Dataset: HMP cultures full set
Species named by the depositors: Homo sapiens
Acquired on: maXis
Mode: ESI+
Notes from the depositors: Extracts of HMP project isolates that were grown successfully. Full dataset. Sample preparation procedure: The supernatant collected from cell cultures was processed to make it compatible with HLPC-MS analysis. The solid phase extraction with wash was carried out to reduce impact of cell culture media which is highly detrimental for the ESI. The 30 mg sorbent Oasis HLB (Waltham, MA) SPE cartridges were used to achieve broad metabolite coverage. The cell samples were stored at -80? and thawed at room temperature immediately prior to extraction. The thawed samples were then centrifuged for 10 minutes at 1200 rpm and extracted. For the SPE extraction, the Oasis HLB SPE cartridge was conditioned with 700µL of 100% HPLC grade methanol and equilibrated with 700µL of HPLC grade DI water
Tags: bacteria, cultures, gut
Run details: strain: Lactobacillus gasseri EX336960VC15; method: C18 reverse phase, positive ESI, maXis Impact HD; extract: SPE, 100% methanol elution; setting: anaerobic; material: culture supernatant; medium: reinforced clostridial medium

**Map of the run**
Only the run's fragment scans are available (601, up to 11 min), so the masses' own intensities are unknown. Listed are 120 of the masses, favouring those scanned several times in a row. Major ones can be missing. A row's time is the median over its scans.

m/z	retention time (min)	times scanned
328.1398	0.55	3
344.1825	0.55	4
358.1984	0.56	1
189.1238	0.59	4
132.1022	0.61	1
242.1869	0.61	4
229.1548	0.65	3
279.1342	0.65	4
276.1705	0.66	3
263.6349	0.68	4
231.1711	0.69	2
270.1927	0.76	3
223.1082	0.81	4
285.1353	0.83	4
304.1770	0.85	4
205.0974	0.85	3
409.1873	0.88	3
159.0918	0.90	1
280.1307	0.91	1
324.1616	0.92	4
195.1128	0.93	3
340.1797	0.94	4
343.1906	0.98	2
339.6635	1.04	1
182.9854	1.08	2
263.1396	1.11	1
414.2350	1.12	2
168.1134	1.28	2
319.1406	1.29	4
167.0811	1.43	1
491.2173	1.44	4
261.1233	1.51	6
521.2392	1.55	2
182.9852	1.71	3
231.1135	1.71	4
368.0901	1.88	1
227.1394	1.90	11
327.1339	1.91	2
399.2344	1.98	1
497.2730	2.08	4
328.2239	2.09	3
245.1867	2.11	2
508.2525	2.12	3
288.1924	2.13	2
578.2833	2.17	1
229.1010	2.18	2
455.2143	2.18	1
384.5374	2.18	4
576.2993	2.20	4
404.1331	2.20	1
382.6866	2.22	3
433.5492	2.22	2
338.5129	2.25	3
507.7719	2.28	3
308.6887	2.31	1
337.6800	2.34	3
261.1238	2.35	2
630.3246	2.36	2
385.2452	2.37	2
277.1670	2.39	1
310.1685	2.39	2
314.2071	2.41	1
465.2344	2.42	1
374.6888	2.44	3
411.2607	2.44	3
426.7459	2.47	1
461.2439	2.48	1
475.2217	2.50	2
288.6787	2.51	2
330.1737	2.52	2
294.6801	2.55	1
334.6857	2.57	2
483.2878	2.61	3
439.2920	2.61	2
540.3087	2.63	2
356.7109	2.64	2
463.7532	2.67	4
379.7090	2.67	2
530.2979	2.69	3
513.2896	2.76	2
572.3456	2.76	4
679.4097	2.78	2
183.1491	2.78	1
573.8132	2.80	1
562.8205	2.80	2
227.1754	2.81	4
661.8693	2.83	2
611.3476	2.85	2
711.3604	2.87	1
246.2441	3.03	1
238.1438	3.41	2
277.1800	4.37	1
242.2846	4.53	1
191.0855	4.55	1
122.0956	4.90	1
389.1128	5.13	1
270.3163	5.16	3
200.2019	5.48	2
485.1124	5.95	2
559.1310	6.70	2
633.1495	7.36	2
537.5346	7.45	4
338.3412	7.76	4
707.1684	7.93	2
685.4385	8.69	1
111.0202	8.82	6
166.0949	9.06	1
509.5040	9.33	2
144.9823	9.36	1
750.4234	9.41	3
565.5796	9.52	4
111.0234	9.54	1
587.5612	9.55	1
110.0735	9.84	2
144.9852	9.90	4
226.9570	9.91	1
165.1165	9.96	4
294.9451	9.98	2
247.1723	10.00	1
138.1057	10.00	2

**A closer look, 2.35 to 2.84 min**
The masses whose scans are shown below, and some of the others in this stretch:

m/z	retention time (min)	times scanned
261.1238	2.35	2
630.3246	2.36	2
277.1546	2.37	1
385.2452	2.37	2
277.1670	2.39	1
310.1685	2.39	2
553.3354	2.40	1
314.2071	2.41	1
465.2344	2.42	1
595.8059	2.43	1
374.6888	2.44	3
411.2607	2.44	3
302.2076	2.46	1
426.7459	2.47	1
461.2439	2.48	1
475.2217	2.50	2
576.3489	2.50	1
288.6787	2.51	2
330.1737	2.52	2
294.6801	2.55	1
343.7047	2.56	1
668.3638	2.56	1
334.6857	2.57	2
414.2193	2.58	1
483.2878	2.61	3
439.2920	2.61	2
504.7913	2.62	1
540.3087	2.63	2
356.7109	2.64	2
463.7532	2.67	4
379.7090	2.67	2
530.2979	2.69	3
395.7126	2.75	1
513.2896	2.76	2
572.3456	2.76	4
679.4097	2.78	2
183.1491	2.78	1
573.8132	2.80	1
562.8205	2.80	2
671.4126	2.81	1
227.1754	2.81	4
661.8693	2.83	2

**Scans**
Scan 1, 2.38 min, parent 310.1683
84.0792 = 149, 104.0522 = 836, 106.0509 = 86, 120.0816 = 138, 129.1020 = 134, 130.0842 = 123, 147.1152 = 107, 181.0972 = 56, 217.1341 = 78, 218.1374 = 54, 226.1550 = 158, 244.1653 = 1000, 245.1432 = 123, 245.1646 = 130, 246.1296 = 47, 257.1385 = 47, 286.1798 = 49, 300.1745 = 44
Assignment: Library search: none. Ranked ion formulas (unconfirmed): C13H28NO5S+ 0.14.

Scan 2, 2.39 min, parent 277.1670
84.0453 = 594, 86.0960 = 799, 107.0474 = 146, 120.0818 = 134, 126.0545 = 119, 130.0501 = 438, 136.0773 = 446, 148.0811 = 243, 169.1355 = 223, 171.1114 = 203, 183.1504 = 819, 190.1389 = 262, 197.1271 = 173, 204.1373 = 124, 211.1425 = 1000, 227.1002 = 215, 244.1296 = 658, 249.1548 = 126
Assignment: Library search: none. No formula scored well. Small ions: 86.0960 C5H12N+, 84.0453 C4H6NO+. Possible markers: 86.0960 (leucine or isoleucine immonium), 84.0453 (glutamate or glutamine fragment).

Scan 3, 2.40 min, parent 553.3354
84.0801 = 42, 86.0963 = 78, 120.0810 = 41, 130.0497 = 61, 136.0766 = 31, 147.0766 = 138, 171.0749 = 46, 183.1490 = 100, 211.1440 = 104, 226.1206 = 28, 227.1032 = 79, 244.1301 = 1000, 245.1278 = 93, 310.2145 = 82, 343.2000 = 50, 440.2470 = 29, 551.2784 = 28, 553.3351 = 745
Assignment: [M+H]+ of C26H44N6O7; a weak lead is CC(C)CC(N)C(=O)N1CCCC1C(=O)NC(C(=O)N1CCCC1C(=O)NC(CCC(N)=O)C(=O)O)C(C)C or something close to it.
Peaks: 84.0801: C5H10N+; 86.0963: C5H12N+; 130.0497: C5H8NO3+; 147.0766: C5H11N2O3+; 183.1490: C10H19N2O+; 211.1440: C11H19N2O2+; 245.1278: C14H17N2O2+; 343.2000: C20H27N2O3+; 553.3351: C26H45N6O7+ precursor

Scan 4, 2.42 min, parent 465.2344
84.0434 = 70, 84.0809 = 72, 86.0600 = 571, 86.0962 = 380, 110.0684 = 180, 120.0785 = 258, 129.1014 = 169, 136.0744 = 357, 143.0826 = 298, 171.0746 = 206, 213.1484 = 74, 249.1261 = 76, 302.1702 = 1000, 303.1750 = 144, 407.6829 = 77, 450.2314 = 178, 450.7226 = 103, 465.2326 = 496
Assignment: Tentative composition C22H33N4O7+.
Chance of each structure for C22H32N4O7 [M+H]+: CCC(C)C(N)C(=O)NCC(=O)N1CC(O)CC1C(=O)NC(Cc1ccc(O)cc1)C(=O)O (in silico) (10%); CCC(C)C(NC(=O)C1CC(O)CN1C(=O)CNC(=O)C(N)Cc1ccc(O)cc1)C(=O)O (in silico) (4%); none of these (86%)
Peaks: 84.0434: C4H6NO+; 84.0809: C5H10N+; 86.0600: C4H8NO+; 86.0962: C5H12N+; 129.1014: C6H13N2O+; 213.1484: C12H21O3+; 249.1261: C18H17O+; 302.1702: C13H24N3O5+ (C9H9NO2 lost); 465.2326: C22H33N4O7+ precursor

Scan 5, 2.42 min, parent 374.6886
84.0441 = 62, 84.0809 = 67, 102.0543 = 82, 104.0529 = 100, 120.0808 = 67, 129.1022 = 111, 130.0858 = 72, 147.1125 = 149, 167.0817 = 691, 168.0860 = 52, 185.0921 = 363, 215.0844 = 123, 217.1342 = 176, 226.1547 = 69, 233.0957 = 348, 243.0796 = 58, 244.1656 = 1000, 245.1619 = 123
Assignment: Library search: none. No formula scored well. Small ions: 102.0543 C4H8NO2+, 84.0809 C5H10N+, 84.0441 C4H6NO+.

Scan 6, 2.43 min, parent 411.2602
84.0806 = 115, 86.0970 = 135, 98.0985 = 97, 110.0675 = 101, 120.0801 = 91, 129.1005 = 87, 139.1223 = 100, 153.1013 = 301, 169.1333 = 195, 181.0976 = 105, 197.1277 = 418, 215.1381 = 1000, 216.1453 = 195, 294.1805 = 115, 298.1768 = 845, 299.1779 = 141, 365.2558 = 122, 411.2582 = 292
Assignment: Likely formula C20H34N4O5 ([M+H]+, ion C20H35N4O5+).
Peaks: 84.0806: C5H10N+; 86.0970: C5H12N+; 139.1223: C8H15N2+; 153.1013: C8H13N2O+; 169.1333: C9H17N2O+; 181.0976: C9H13N2O2+; 197.1277: C10H17N2O2+; 215.1381: C10H19N2O3+ (C10H16N2O2 lost); 294.1805: C15H24N3O3+ (C5H11NO2 lost); 298.1768: C14H24N3O4+ (C6H11NO lost); 365.2558: C19H33N4O3+ (CH2O2 lost); 411.2582: C20H35N4O5+ precursor

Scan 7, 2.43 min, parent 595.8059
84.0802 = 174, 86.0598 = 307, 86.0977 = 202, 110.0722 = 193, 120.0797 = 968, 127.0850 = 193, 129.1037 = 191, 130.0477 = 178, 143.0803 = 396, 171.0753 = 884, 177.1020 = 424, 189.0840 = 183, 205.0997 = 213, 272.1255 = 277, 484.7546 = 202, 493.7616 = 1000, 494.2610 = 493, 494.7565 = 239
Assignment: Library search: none. No formula scored well. Small ions: 86.0598 C4H8NO+, 84.0802 C5H10N+. Possible markers: 84.0802 (lysine or pipecolate immonium).

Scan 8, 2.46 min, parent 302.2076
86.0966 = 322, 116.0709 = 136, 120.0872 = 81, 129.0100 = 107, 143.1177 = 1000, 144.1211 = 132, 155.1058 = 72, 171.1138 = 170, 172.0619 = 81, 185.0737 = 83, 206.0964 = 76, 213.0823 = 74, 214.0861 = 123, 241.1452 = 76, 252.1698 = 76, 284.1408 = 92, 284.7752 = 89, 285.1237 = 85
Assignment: Likely formula C14H27N3O4 ([M+H]+, ion C14H28N3O4+).
Chance of each structure for C14H27N3O4 [M+H]+: Gly-Leu-Ile, CCC(C)C(NC(=O)C(CC(C)C)NC(=O)CN)C(=O)O (14%); Gly-Ile-Ile, CCC(C)C(NC(=O)C(NC(=O)CN)C(C)CC)C(=O)O (14%); Val-Ala-Ile, CCC(C)C(NC(=O)C(C)NC(=O)C(N)C(C)C)C(=O)O (11%); Gly-Ile-Leu, CCC(C)C(NC(=O)CN)C(=O)NC(CC(C)C)C(=O)O (7%); Gly-Leu-Leu, CC(C)CC(NC(=O)C(CC(C)C)NC(=O)CN)C(=O)O (5%); none of these (49%)
Peaks: 86.0966: C5H12N+; 116.0709: C5H10NO2+ (C9H18N2O2 lost); 143.1177: C7H15N2O+ (C7H13NO3 lost); 155.1058: C9H15O2+ (C5H13N3O2 lost); 171.1138: C8H15N2O2+ (C6H13NO2 lost); 252.1698: C13H22N3O2+

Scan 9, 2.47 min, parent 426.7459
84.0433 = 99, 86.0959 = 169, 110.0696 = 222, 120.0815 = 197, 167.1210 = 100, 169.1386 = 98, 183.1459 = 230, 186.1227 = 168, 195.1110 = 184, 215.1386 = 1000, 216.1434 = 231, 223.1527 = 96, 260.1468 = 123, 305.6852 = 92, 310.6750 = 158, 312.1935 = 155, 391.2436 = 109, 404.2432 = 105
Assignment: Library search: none. No formula scored well. Small ions: 86.0959 C5H12N+. Possible markers: 86.0959 (leucine or isoleucine immonium).

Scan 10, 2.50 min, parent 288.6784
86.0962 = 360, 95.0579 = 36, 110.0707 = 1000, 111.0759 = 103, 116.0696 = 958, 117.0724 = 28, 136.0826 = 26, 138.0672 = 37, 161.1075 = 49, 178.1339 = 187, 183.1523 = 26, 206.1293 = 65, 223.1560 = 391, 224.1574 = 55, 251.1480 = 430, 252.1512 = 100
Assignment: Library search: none. No formula scored well. Small ions: 86.0962 C5H12N+. Possible markers: 86.0962 (leucine or isoleucine immonium).

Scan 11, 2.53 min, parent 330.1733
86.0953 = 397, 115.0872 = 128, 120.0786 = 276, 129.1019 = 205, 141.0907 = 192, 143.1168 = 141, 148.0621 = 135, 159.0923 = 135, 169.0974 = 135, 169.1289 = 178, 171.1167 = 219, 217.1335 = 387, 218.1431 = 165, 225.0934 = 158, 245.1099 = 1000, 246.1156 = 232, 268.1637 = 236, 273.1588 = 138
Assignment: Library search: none. No formula scored well. Small ions: 171.1167 C13H15+, 115.0872 C5H11N2O+, 86.0953 C5H12N+. Possible markers: 86.0953 (leucine or isoleucine immonium).

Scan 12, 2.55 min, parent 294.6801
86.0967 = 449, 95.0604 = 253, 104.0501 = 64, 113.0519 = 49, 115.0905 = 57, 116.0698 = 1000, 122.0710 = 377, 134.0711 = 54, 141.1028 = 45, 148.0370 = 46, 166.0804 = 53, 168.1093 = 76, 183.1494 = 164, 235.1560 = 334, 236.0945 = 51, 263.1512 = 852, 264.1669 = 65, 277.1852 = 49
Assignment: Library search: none. No formula scored well. Small ions: 86.0967 C5H12N+. Possible markers: 86.0967 (leucine or isoleucine immonium).

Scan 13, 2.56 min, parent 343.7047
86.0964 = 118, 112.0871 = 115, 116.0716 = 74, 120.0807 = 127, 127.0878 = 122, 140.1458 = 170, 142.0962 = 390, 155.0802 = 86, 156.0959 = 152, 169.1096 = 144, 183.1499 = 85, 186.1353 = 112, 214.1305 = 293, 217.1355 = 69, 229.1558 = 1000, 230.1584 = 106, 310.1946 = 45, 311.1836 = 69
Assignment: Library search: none. No formula scored well. Small ions: 116.0716 C5H10NO2+, 86.0964 C5H12N+.

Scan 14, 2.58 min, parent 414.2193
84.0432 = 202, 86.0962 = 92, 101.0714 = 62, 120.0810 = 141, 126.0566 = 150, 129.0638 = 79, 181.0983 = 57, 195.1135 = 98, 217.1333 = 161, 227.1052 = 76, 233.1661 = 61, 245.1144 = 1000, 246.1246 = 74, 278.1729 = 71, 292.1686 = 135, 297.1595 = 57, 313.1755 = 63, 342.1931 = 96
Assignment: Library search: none. No formula scored well. Small ions: 101.0714 C4H9N2O+, 86.0962 C5H12N+.

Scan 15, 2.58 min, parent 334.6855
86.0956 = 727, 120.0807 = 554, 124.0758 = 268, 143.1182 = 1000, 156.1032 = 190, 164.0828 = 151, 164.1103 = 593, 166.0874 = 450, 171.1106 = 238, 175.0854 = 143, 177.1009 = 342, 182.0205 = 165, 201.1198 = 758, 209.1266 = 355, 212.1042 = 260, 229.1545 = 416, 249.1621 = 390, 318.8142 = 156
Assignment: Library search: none. No formula scored well. Small ions: 86.0956 C5H12N+. Possible markers: 86.0956 (leucine or isoleucine immonium).

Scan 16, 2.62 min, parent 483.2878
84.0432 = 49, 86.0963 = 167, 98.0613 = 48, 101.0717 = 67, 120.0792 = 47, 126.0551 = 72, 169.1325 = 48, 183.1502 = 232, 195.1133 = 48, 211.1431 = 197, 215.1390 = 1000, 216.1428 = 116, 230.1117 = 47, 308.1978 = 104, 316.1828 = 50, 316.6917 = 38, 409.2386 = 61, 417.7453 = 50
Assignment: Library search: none. Ranked ion formulas (unconfirmed): C25H43N2O5S+ 0.18. Small ions: 101.0717 C4H9N2O+, 86.0963 C5H12N+. Possible markers: 86.0963 (leucine or isoleucine immonium).

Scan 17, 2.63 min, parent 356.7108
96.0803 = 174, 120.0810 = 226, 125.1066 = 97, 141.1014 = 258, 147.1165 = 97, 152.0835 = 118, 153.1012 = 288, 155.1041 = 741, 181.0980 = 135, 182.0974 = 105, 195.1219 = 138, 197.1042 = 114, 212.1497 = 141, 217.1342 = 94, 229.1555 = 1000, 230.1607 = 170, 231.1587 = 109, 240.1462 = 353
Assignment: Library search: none. No formula scored well. Small ions: 147.1165 C11H15+, 96.0803 C6H10N+.

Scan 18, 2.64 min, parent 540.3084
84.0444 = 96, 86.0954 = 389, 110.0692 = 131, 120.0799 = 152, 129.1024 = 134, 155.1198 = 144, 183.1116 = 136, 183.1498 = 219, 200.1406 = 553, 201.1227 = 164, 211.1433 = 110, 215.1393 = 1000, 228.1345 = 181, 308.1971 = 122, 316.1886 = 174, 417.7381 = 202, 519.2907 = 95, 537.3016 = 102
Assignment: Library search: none. No formula scored well. Small ions: 86.0954 C5H12N+, 84.0444 C4H6NO+. Possible markers: 86.0954 (leucine or isoleucine immonium).

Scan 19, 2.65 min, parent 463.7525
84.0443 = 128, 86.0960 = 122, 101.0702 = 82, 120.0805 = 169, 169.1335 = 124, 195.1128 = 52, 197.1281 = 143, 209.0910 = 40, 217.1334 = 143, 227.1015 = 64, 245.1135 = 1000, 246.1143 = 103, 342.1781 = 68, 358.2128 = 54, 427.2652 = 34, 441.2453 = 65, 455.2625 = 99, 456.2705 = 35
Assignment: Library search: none. No formula scored well. Small ions: 101.0702 C4H9N2O+, 86.0960 C5H12N+, 84.0443 C4H6NO+.

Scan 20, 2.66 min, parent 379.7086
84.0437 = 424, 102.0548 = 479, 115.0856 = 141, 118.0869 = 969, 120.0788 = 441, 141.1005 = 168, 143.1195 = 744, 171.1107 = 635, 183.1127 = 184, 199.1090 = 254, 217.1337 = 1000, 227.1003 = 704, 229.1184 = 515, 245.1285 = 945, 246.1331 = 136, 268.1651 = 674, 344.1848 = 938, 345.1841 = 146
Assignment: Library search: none. No formula scored well. Small ions: 118.0869 C5H12NO2+, 115.0856 C5H11N2O+, 102.0548 C4H8NO2+.

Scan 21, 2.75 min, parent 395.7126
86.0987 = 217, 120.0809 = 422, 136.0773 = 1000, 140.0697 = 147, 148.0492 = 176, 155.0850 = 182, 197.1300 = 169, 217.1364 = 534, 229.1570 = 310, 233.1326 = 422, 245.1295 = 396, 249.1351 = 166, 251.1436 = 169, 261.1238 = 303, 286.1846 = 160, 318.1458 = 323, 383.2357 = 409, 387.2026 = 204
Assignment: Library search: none. No formula scored well. Small ions: 155.0850 C12H11+.

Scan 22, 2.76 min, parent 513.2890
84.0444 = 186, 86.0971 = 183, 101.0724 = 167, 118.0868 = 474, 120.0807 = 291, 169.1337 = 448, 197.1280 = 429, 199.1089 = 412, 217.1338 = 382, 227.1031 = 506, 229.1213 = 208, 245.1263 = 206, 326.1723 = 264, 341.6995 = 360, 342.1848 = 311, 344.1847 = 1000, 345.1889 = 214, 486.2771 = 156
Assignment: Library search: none. No formula scored well. Mass differences fit HCN to 486.2771. Small ions: 118.0868 C5H12NO2+, 86.0971 C5H12N+, 84.0444 C4H6NO+. Possible markers: 86.0971 (leucine or isoleucine immonium), 84.0444 (glutamate or glutamine fragment).

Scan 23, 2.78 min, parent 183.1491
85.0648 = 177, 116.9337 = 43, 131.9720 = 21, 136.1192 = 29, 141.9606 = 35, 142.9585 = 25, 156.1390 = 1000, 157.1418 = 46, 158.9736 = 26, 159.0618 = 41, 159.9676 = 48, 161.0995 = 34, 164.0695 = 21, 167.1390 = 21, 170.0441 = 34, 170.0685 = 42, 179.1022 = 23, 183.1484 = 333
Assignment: Likely formula C10H18N2O ([M+H]+, ion C10H19N2O+). A better scan would help confirm this.
Peaks: 85.0648: C5H9O+ (C5H10N2 lost); 156.1390: C9H18NO+ (HCN lost); 183.1484: C10H19N2O+ precursor

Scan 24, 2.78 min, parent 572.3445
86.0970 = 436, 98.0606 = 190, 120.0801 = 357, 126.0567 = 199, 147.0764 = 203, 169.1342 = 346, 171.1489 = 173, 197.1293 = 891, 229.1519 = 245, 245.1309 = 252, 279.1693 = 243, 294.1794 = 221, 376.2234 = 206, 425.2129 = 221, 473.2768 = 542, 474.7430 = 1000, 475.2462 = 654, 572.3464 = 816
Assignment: Ion formula C30H46N5O6+; adduct and structure open.
Peaks: 86.0970: C5H12N+; 98.0606: C5H8NO+; 147.0764: C5H11N2O3+; 169.1342: C9H17N2O+; 171.1489: C9H19N2O+; 197.1293: C10H17N2O2+; 245.1309: C19H17+; 279.1693: C15H23N2O3+; 294.1794: C15H24N3O3+; 376.2234: C20H30N3O4+ (C10H16N2O2 lost); 473.2768: C25H37N4O5+ (C5H9NO lost); 475.2462: C28H33N3O4+•; 572.3464: C30H46N5O6+ precursor

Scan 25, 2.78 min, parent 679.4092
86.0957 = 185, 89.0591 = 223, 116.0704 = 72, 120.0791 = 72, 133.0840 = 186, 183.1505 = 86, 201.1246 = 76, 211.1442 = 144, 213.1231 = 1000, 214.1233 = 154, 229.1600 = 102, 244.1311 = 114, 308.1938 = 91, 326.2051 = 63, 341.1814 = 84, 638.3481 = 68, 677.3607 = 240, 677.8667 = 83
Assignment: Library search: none. No formula scored well. Small ions: 116.0704 C5H10NO2+, 89.0591 C4H9O2+, 86.0957 C5H12N+. Possible markers: 89.0591 (polyethylene glycol unit), 86.0957 (leucine or isoleucine immonium).

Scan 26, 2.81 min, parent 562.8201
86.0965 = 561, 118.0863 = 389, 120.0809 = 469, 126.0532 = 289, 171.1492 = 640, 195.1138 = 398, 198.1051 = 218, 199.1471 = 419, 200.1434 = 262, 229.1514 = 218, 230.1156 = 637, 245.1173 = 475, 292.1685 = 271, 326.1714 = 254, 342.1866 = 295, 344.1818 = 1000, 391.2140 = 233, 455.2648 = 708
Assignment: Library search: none. No formula scored well. Small ions: 118.0863 C5H12NO2+, 86.0965 C5H12N+. Possible markers: 86.0965 (leucine or isoleucine immonium).

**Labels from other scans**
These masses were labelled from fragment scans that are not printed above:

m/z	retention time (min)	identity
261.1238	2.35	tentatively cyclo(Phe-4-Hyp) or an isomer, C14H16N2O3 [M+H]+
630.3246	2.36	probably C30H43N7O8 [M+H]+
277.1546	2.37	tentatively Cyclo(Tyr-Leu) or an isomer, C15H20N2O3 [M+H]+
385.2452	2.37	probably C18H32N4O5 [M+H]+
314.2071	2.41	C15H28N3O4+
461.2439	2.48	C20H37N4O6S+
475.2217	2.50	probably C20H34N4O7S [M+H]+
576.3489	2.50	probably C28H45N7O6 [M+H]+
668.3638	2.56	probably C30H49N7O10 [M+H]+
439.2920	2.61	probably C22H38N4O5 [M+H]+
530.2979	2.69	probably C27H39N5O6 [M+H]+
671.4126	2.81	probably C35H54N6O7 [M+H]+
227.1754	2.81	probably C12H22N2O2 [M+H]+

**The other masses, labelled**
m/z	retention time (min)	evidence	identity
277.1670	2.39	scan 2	unknown
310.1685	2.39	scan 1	unknown
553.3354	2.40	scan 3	tentatively CC(C)CC(N)C(=O)N1CCCC1C(=O)NC(C(=O)N1CCCC1C(=O)NC(CCC(N)=O)C(=O)O)C(C)C or an isomer, C26H44N6O7 [M+H]+
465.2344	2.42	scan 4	tentatively C22H33N4O7+
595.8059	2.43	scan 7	unknown
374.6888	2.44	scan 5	unknown
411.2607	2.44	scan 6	probably C20H34N4O5 [M+H]+
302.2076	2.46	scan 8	probably C14H27N3O4 [M+H]+
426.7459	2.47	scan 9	unknown
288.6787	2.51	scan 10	unknown
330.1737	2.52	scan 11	unknown
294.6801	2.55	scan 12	unknown
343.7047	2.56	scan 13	unknown
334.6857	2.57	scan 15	unknown
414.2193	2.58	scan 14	unknown
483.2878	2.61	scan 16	unknown
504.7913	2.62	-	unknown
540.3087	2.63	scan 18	unknown
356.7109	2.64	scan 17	unknown
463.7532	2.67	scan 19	unknown
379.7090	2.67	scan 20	unknown
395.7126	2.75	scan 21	unknown
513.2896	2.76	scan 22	unknown
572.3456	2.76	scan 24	C30H46N5O6+
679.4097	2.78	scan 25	unknown
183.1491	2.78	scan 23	probably C10H18N2O [M+H]+
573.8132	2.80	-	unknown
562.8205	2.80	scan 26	unknown
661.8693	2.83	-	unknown